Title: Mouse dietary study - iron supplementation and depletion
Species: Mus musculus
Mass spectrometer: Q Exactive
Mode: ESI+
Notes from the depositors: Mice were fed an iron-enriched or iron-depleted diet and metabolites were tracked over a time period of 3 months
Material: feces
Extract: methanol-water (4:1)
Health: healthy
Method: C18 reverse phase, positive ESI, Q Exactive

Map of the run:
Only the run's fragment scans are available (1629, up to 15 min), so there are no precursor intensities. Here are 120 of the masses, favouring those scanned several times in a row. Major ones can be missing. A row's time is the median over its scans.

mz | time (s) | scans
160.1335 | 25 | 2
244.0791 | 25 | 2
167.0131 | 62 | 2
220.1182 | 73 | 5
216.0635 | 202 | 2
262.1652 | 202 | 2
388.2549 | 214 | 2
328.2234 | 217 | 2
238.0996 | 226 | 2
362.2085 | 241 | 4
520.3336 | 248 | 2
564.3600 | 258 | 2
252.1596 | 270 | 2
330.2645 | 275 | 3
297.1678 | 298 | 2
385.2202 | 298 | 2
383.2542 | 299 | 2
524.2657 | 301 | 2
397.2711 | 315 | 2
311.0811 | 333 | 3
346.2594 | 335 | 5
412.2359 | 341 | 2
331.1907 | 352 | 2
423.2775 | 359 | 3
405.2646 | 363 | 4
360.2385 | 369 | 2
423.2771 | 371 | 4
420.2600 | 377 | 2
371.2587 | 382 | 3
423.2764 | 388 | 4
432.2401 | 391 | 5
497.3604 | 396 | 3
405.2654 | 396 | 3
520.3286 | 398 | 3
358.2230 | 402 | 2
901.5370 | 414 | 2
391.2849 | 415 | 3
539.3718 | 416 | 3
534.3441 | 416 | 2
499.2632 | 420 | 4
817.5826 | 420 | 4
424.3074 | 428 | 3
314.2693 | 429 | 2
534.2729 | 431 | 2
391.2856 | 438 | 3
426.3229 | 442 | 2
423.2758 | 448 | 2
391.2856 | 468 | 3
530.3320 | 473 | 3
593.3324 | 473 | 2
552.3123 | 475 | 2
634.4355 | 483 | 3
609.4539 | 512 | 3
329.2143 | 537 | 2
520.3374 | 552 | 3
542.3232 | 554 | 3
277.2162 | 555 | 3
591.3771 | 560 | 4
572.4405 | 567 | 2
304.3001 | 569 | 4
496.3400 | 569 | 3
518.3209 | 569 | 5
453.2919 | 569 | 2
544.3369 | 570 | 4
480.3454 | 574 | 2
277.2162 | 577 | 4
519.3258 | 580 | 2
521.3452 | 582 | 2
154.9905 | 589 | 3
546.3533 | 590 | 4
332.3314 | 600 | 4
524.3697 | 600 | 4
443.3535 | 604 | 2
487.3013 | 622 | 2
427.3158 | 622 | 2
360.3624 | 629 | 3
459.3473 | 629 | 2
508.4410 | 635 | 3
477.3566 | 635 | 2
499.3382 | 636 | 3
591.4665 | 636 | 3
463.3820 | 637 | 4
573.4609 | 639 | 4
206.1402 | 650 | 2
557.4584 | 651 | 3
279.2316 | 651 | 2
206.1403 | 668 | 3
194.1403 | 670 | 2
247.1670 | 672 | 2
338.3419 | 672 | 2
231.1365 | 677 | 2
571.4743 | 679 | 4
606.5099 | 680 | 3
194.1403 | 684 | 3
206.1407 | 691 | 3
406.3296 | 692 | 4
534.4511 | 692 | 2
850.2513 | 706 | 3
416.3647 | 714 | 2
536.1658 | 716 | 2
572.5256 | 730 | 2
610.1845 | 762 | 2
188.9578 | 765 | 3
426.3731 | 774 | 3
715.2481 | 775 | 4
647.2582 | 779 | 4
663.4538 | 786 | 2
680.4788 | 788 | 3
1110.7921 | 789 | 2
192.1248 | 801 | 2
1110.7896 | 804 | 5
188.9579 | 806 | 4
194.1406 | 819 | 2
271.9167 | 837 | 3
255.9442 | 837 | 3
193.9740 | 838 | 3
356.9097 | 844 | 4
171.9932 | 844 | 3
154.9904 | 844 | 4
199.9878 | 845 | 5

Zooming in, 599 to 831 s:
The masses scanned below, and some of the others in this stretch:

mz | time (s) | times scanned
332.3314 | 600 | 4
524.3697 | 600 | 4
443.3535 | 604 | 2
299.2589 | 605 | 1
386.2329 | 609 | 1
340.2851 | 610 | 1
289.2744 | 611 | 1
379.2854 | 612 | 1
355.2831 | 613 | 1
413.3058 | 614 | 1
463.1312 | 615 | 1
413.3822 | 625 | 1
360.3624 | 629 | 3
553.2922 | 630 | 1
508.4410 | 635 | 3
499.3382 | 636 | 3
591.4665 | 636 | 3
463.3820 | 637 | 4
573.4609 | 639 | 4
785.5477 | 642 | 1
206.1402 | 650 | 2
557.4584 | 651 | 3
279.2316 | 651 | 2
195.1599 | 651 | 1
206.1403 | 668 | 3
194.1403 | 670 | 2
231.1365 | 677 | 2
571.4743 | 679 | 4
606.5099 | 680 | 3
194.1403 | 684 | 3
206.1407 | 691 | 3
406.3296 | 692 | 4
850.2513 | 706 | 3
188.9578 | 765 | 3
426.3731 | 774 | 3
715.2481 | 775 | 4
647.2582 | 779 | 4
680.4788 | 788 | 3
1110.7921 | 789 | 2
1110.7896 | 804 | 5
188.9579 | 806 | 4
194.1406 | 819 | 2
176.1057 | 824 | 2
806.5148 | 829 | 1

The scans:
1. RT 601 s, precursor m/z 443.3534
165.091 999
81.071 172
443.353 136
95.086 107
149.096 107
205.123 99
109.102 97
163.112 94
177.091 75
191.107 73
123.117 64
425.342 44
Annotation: Ion formula C29H47O3+; adduct and structure open. Likely class: Prenol lipids.
Annotated peaks:
- m/z 443.353 precursor
- m/z 425.342 C29H45O2+ (loss of H2O)
- m/z 205.123 C13H17O2+
- m/z 191.107 C12H15O2+
- m/z 177.091 C11H13O2+
- m/z 165.091 C10H13O2+
- m/z 163.112 C11H15O+
- m/z 149.096 C10H13O+
- m/z 123.117 C9H15+
- m/z 109.102 C8H13+
- m/z 95.086 C7H11+
- m/z 81.071 C6H9+

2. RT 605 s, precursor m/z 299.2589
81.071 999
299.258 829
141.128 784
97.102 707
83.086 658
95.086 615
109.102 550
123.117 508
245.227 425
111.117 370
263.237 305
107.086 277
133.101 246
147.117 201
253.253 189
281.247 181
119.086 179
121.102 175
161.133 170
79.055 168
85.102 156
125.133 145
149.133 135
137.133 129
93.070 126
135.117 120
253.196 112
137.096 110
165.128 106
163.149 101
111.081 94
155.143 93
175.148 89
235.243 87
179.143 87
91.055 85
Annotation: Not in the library, but it fragments like FA 18:2 offset by +18.0106 = +H2O. That gives C18H35O3+. The formula is firmer than the structure.
Annotated peaks:
- m/z 299.258 precursor
- m/z 263.237 C18H31O+ (loss of 2 H2O)
- m/z 245.227 C18H29+ (loss of 3 H2O)
- m/z 163.149 C12H19+
- m/z 161.133 C12H17+
- m/z 155.143 C10H19O+
- m/z 149.133 C11H17+
- m/z 147.117 C11H15+
- m/z 141.128 C9H17O+
- m/z 137.133 C10H17+
- m/z 137.096 C9H13O+
- m/z 135.117 C10H15+
- m/z 133.101 C10H13+
- m/z 125.133 C9H17+
- m/z 123.117 C9H15+
- m/z 121.102 C9H13+
- m/z 119.086 C9H11+
- m/z 111.117 C8H15+
- m/z 111.081 C7H11O+
- m/z 109.102 C8H13+
- m/z 107.086 C8H11+
- m/z 97.102 C7H13+
- m/z 95.086 C7H11+
- m/z 93.070 C7H9+
- m/z 85.102 C6H13+
- m/z 83.086 C6H11+
- m/z 81.071 C6H9+

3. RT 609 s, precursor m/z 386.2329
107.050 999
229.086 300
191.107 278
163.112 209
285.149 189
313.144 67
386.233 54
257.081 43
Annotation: Ion formula C23H32NO4+; adduct and structure open. Likely class: Benzene and substituted derivatives.
Annotated peaks:
- m/z 386.233 precursor
- m/z 313.144 C19H21O4+ (loss of C4H11N)
- m/z 285.149 C18H21O3+
- m/z 257.081 C15H13O4+
- m/z 229.086 C14H13O3+
- m/z 191.107 C12H15O2+
- m/z 163.112 C11H15O+
- m/z 107.050 C7H7O+

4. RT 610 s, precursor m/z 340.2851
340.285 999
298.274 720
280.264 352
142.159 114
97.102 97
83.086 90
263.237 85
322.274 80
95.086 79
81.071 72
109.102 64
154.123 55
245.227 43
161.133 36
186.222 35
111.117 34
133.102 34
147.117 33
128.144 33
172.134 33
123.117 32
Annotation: Ion formula C20H38NO3+; adduct and structure open.
Annotated peaks:
- m/z 340.285 precursor
- m/z 322.274 C20H36NO2+ (loss of H2O)
- m/z 298.274 C18H36NO2+ (loss of C2H2O)
- m/z 280.264 C18H34NO+ (loss of C2H4O2)
- m/z 263.237 C18H31O+ (loss of C2H7NO2)
- m/z 245.227 C18H29+
- m/z 186.222 C12H28N+
- m/z 172.134 C9H18NO2+
- m/z 161.133 C12H17+
- m/z 154.123 C9H16NO+
- m/z 147.117 C11H15+
- m/z 142.159 C9H20N+
- m/z 133.102 C10H13+
- m/z 128.144 C8H18N+
- m/z 123.117 C9H15+
- m/z 111.117 C8H15+
- m/z 109.102 C8H13+
- m/z 97.102 C7H13+
- m/z 95.086 C7H11+
- m/z 83.086 C6H11+
- m/z 81.071 C6H9+

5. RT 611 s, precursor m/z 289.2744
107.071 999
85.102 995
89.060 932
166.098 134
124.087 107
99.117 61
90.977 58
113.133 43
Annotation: C17H37O3+; most likely C17H36O3 as [M+H]+. No structure assigned.
Annotated peaks:
- m/z 113.133 C8H17+
- m/z 107.071 C4H11O3+
- m/z 99.117 C7H15+
- m/z 85.102 C6H13+

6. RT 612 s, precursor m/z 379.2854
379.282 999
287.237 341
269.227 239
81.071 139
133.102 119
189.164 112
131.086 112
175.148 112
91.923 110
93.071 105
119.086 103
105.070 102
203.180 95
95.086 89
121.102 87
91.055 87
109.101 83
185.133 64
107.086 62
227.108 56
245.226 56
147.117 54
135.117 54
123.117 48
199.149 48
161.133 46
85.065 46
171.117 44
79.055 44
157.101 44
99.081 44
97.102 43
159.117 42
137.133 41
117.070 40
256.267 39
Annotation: Level 3: related to MG 18:3, with +C2H2 (+26.0157 Da). So [M+H]+ of C23H38O4. The formula is firmer than the structure.
Annotated peaks:
- m/z 379.282 precursor
- m/z 287.237 C20H31O+ (loss of C3H8O3)
- m/z 269.227 C20H29+
- m/z 203.180 C15H23+
- m/z 199.149 C15H19+
- m/z 189.164 C14H21+
- m/z 185.133 C14H17+
- m/z 175.148 C13H19+
- m/z 171.117 C13H15+
- m/z 161.133 C12H17+
- m/z 159.117 C12H15+
- m/z 157.101 C12H13+
- m/z 147.117 C11H15+
- m/z 137.133 C10H17+
- m/z 135.117 C10H15+
- m/z 133.102 C10H13+
- m/z 131.086 C10H11+
- m/z 123.117 C9H15+
- m/z 121.102 C9H13+
- m/z 119.086 C9H11+
- m/z 117.070 C9H9+
- m/z 109.101 C8H13+
- m/z 107.086 C8H11+
- m/z 105.070 C8H9+
- m/z 99.081 C6H11O+
- m/z 97.102 C7H13+
- m/z 95.086 C7H11+
- m/z 93.071 C7H9+
- m/z 91.055 C7H7+
- m/z 85.065 C5H9O+
- m/z 81.071 C6H9+
- m/z 79.055 C6H7+

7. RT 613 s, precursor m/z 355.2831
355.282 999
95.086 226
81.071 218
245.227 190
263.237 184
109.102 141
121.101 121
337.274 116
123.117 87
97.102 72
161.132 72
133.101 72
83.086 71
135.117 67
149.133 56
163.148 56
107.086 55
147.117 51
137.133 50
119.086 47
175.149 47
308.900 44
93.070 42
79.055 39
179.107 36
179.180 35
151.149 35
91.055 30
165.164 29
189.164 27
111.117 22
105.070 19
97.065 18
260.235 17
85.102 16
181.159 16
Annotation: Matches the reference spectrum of MG 18:2: C21H38O4, ion [M+H]+.
Annotated peaks:
- m/z 355.282 precursor
- m/z 337.274 C21H37O3+ (loss of H2O)
- m/z 263.237 C18H31O+ (loss of C3H8O3)
- m/z 245.227 C18H29+
- m/z 189.164 C14H21+
- m/z 179.180 C13H23+
- m/z 175.149 C13H19+
- m/z 165.164 C12H21+
- m/z 163.148 C12H19+
- m/z 151.149 C11H19+
- m/z 149.133 C11H17+
- m/z 147.117 C11H15+
- m/z 137.133 C10H17+
- m/z 135.117 C10H15+
- m/z 133.101 C10H13+
- m/z 123.117 C9H15+
- m/z 121.101 C9H13+
- m/z 119.086 C9H11+
- m/z 111.117 C8H15+
- m/z 109.102 C8H13+
- m/z 107.086 C8H11+
- m/z 105.070 C8H9+
- m/z 97.102 C7H13+
- m/z 97.065 C6H9O+
- m/z 95.086 C7H11+
- m/z 93.070 C7H9+
- m/z 91.055 C7H7+
- m/z 85.102 C6H13+
- m/z 83.086 C6H11+
- m/z 81.071 C6H9+
- m/z 79.055 C6H7+

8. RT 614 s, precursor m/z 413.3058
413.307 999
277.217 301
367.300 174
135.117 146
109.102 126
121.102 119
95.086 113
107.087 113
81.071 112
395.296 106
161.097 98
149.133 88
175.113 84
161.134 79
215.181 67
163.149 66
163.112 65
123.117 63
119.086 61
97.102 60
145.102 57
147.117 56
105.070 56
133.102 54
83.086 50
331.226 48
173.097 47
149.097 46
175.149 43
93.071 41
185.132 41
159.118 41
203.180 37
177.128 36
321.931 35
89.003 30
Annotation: Ion formula C27H41O3+; adduct and structure open.
Ranked candidates:
- CC(CCCC(C)C1CCC2C3C=CC4=CC(=O)CCC4(C)C3CCC12C)C(=O)O as [M+H]+ (in silico), p=0.13
- 3beta-hydroxycholest-5-en-7-one-26-oate, CC(CCCC(C)C1CCC2C3C(=O)C=C4CC(O)CCC4(C)C3CCC12C)C(=O)O as [M+H-H2O]+, p=0.12
- something else, p=0.75
Annotated peaks:
- m/z 413.307 precursor
- m/z 395.296 C27H39O2+ (loss of H2O)
- m/z 367.300 C26H39O+ (loss of CH2O2)
- m/z 277.217 C18H29O2+
- m/z 203.180 C15H23+
- m/z 185.132 C14H17+
- m/z 177.128 C12H17O+
- m/z 175.149 C13H19+
- m/z 175.113 C12H15O+
- m/z 173.097 C12H13O+
- m/z 163.149 C12H19+
- m/z 163.112 C11H15O+
- m/z 161.134 C12H17+
- m/z 161.097 C11H13O+
- m/z 159.118 C12H15+
- m/z 149.133 C11H17+
- m/z 149.097 C10H13O+
- m/z 147.117 C11H15+
- m/z 145.102 C11H13+
- m/z 135.117 C10H15+
- m/z 133.102 C10H13+
- m/z 123.117 C9H15+
- m/z 121.102 C9H13+
- m/z 119.086 C9H11+
- m/z 109.102 C8H13+
- m/z 107.087 C8H11+
- m/z 105.070 C8H9+
- m/z 97.102 C7H13+
- m/z 95.086 C7H11+
- m/z 93.071 C7H9+
- m/z 83.086 C6H11+
- m/z 81.071 C6H9+

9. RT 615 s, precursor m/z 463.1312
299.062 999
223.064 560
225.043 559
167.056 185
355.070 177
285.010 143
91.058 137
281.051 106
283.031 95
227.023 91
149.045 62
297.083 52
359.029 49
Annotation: Level 2: C23H25F3N2O5S | [M+H-2H2O]+ | CC1CN(c2ccc(OC(F)(F)F)cc2)CC(C)N1S(=O)(=O)c1cccc2c1CC(C(=O)O)C2.
Annotated peaks:
- m/z 359.029 C17H9F2N2O3S+
- m/z 355.070 C19H10F3N2O2+
- m/z 299.062 C16H13NO3S+•
- m/z 297.083 C20H10FN2+
- m/z 281.051 C16H11NO2S+•
- m/z 91.058 C4H11S+

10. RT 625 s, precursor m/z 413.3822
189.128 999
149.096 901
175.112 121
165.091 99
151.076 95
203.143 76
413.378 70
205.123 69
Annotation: Tentative formulas, best first: C26H53OS+ 0.08. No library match.

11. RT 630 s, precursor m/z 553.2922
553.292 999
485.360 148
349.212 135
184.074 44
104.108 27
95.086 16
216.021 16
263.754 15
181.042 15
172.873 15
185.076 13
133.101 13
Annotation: Small ions: 133.101 C10H13+, 104.108 C5H14NO+, 95.086 C7H11+. No formula scored well. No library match.

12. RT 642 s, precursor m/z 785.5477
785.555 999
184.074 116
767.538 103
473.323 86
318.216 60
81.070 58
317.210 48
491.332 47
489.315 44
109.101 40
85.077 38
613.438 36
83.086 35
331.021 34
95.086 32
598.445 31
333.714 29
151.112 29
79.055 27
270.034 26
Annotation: Neutral losses: H2O to 767.538. Small ions: 109.101 C8H13+, 95.086 C7H11+, 85.077 C4H9N2+, 83.086 C6H11+, 81.070 C6H9+, 79.055 C6H7+. No formula scored well. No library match.

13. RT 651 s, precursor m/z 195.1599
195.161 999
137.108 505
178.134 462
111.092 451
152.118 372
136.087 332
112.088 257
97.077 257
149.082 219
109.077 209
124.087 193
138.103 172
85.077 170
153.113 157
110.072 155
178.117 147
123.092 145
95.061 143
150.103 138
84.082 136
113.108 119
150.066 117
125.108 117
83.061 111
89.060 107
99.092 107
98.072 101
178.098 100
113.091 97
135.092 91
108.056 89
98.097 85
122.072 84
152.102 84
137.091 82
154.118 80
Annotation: C10H19N4+; most likely C10H18N4 as [M+H]+. No structure assigned.
Annotated peaks:
- m/z 195.161 precursor
- m/z 178.134 C10H16N3+ (loss of NH3)
- m/z 152.118 C8H14N3+ (loss of C2H5N)
- m/z 150.103 C8H12N3+ (loss of C2H7N)
- m/z 138.103 C7H12N3+ (loss of C3H7N)
- m/z 137.108 C8H13N2+ (loss of C2H6N2)
- m/z 136.087 C7H10N3+ (loss of C3H9N)
- m/z 135.092 C8H11N2+ (loss of C2H8N2)
- m/z 125.108 C7H13N2+ (loss of C3H6N2)
- m/z 124.087 C6H10N3+ (loss of C4H9N)
- m/z 123.092 C7H11N2+ (loss of C3H8N2)
- m/z 122.072 C6H8N3+ (loss of C4H11N)
- m/z 113.108 C6H13N2+ (loss of C4H6N2)
- m/z 112.088 C5H10N3+ (loss of C5H9N)
- m/z 111.092 C6H11N2+ (loss of C4H8N2)
- m/z 110.072 C5H8N3+ (loss of C5H11N)
- m/z 109.077 C6H9N2+ (loss of C4H10N2)
- m/z 108.056 C5H6N3+ (loss of C5H13N)
- m/z 99.092 C5H11N2+ (loss of C5H8N2)
- m/z 98.097 C6H12N+ (loss of C4H7N3)
- m/z 98.072 C4H8N3+ (loss of C6H11N)
- m/z 97.077 C5H9N2+ (loss of C5H10N2)
- m/z 95.061 C5H7N2+
- m/z 85.077 C4H9N2+
- m/z 84.082 C5H10N+
- m/z 83.061 C4H7N2+

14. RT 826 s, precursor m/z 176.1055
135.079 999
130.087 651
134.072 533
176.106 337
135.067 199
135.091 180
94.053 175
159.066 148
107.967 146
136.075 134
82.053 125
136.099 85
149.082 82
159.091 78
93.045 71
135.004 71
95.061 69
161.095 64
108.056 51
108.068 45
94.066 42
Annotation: Small ions: 135.091 C8H11N2+, 134.072 C7H8N3+, 108.056 C5H6N3+. No formula scored well. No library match.

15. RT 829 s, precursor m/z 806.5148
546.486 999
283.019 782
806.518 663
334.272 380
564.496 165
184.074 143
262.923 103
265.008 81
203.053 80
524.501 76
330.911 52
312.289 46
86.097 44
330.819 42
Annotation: C39H78NNaO12P+; most likely C39H78NO12P as [M+Na]+. No structure assigned. Likely class: Sphingolipids.
Annotated peaks:
- m/z 806.518 precursor
- m/z 564.496 C33H67NNaO4+
- m/z 546.486 C33H65NNaO3+
- m/z 334.272 C19H37NNaO2+
- m/z 203.053 C6H12NaO6+
- m/z 86.097 C5H12N+

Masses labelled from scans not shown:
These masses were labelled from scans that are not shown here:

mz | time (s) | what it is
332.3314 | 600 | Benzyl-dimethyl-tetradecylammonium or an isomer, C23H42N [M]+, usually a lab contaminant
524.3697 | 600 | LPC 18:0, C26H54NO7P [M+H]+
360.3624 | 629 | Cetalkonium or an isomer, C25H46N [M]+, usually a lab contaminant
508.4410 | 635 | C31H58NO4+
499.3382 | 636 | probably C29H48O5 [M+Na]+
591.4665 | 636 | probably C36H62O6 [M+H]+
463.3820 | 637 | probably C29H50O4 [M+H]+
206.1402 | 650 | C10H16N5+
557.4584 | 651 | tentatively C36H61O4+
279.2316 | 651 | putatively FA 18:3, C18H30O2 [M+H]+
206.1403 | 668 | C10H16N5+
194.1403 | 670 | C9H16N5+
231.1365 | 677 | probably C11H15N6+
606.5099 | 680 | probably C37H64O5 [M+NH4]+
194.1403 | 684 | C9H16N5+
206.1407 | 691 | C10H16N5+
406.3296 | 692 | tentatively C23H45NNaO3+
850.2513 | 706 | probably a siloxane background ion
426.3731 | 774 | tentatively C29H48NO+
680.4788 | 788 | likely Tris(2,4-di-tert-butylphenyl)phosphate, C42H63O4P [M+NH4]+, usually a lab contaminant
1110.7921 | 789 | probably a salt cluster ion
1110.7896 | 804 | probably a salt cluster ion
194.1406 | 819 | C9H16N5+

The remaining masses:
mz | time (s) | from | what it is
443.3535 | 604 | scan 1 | C29H47O3+
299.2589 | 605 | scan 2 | C18H35O3+
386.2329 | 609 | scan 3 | C23H32NO4+
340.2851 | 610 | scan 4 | C20H38NO3+
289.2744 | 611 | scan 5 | probably C17H36O3 [M+H]+
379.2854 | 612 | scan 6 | probably C23H38O4 [M+H]+
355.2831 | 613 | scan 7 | putatively MG 18:2, C21H38O4 [M+H]+
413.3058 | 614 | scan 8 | C27H41O3+
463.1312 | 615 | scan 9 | putatively CC1CN(c2ccc(OC(F)(F)F)cc2)CC(C)N1S(=O)(=O)c1cccc2c1CC(C(=O)O)C2, C23H25F3N2O5S [M+H-2H2O]+
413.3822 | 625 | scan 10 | unassigned
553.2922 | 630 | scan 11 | unassigned
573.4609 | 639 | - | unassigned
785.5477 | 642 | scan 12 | unassigned
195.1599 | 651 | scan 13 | probably C10H18N4 [M+H]+
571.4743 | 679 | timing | probably [M+H-H2O]+ of the molecule that gives 606.5099 (C37H64O5)
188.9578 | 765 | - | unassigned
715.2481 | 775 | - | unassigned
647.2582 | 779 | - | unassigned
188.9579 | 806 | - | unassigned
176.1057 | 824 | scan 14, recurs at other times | unassigned (perhaps background, or a peak's tail)
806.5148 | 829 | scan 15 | probably C39H78NO12P [M+Na]+

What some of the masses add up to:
- At 680 s, 2 masses probably come from one molecule, C37H64O5: 606.5099 [M+NH4]+ and 571.4743 [M+H-H2O]+.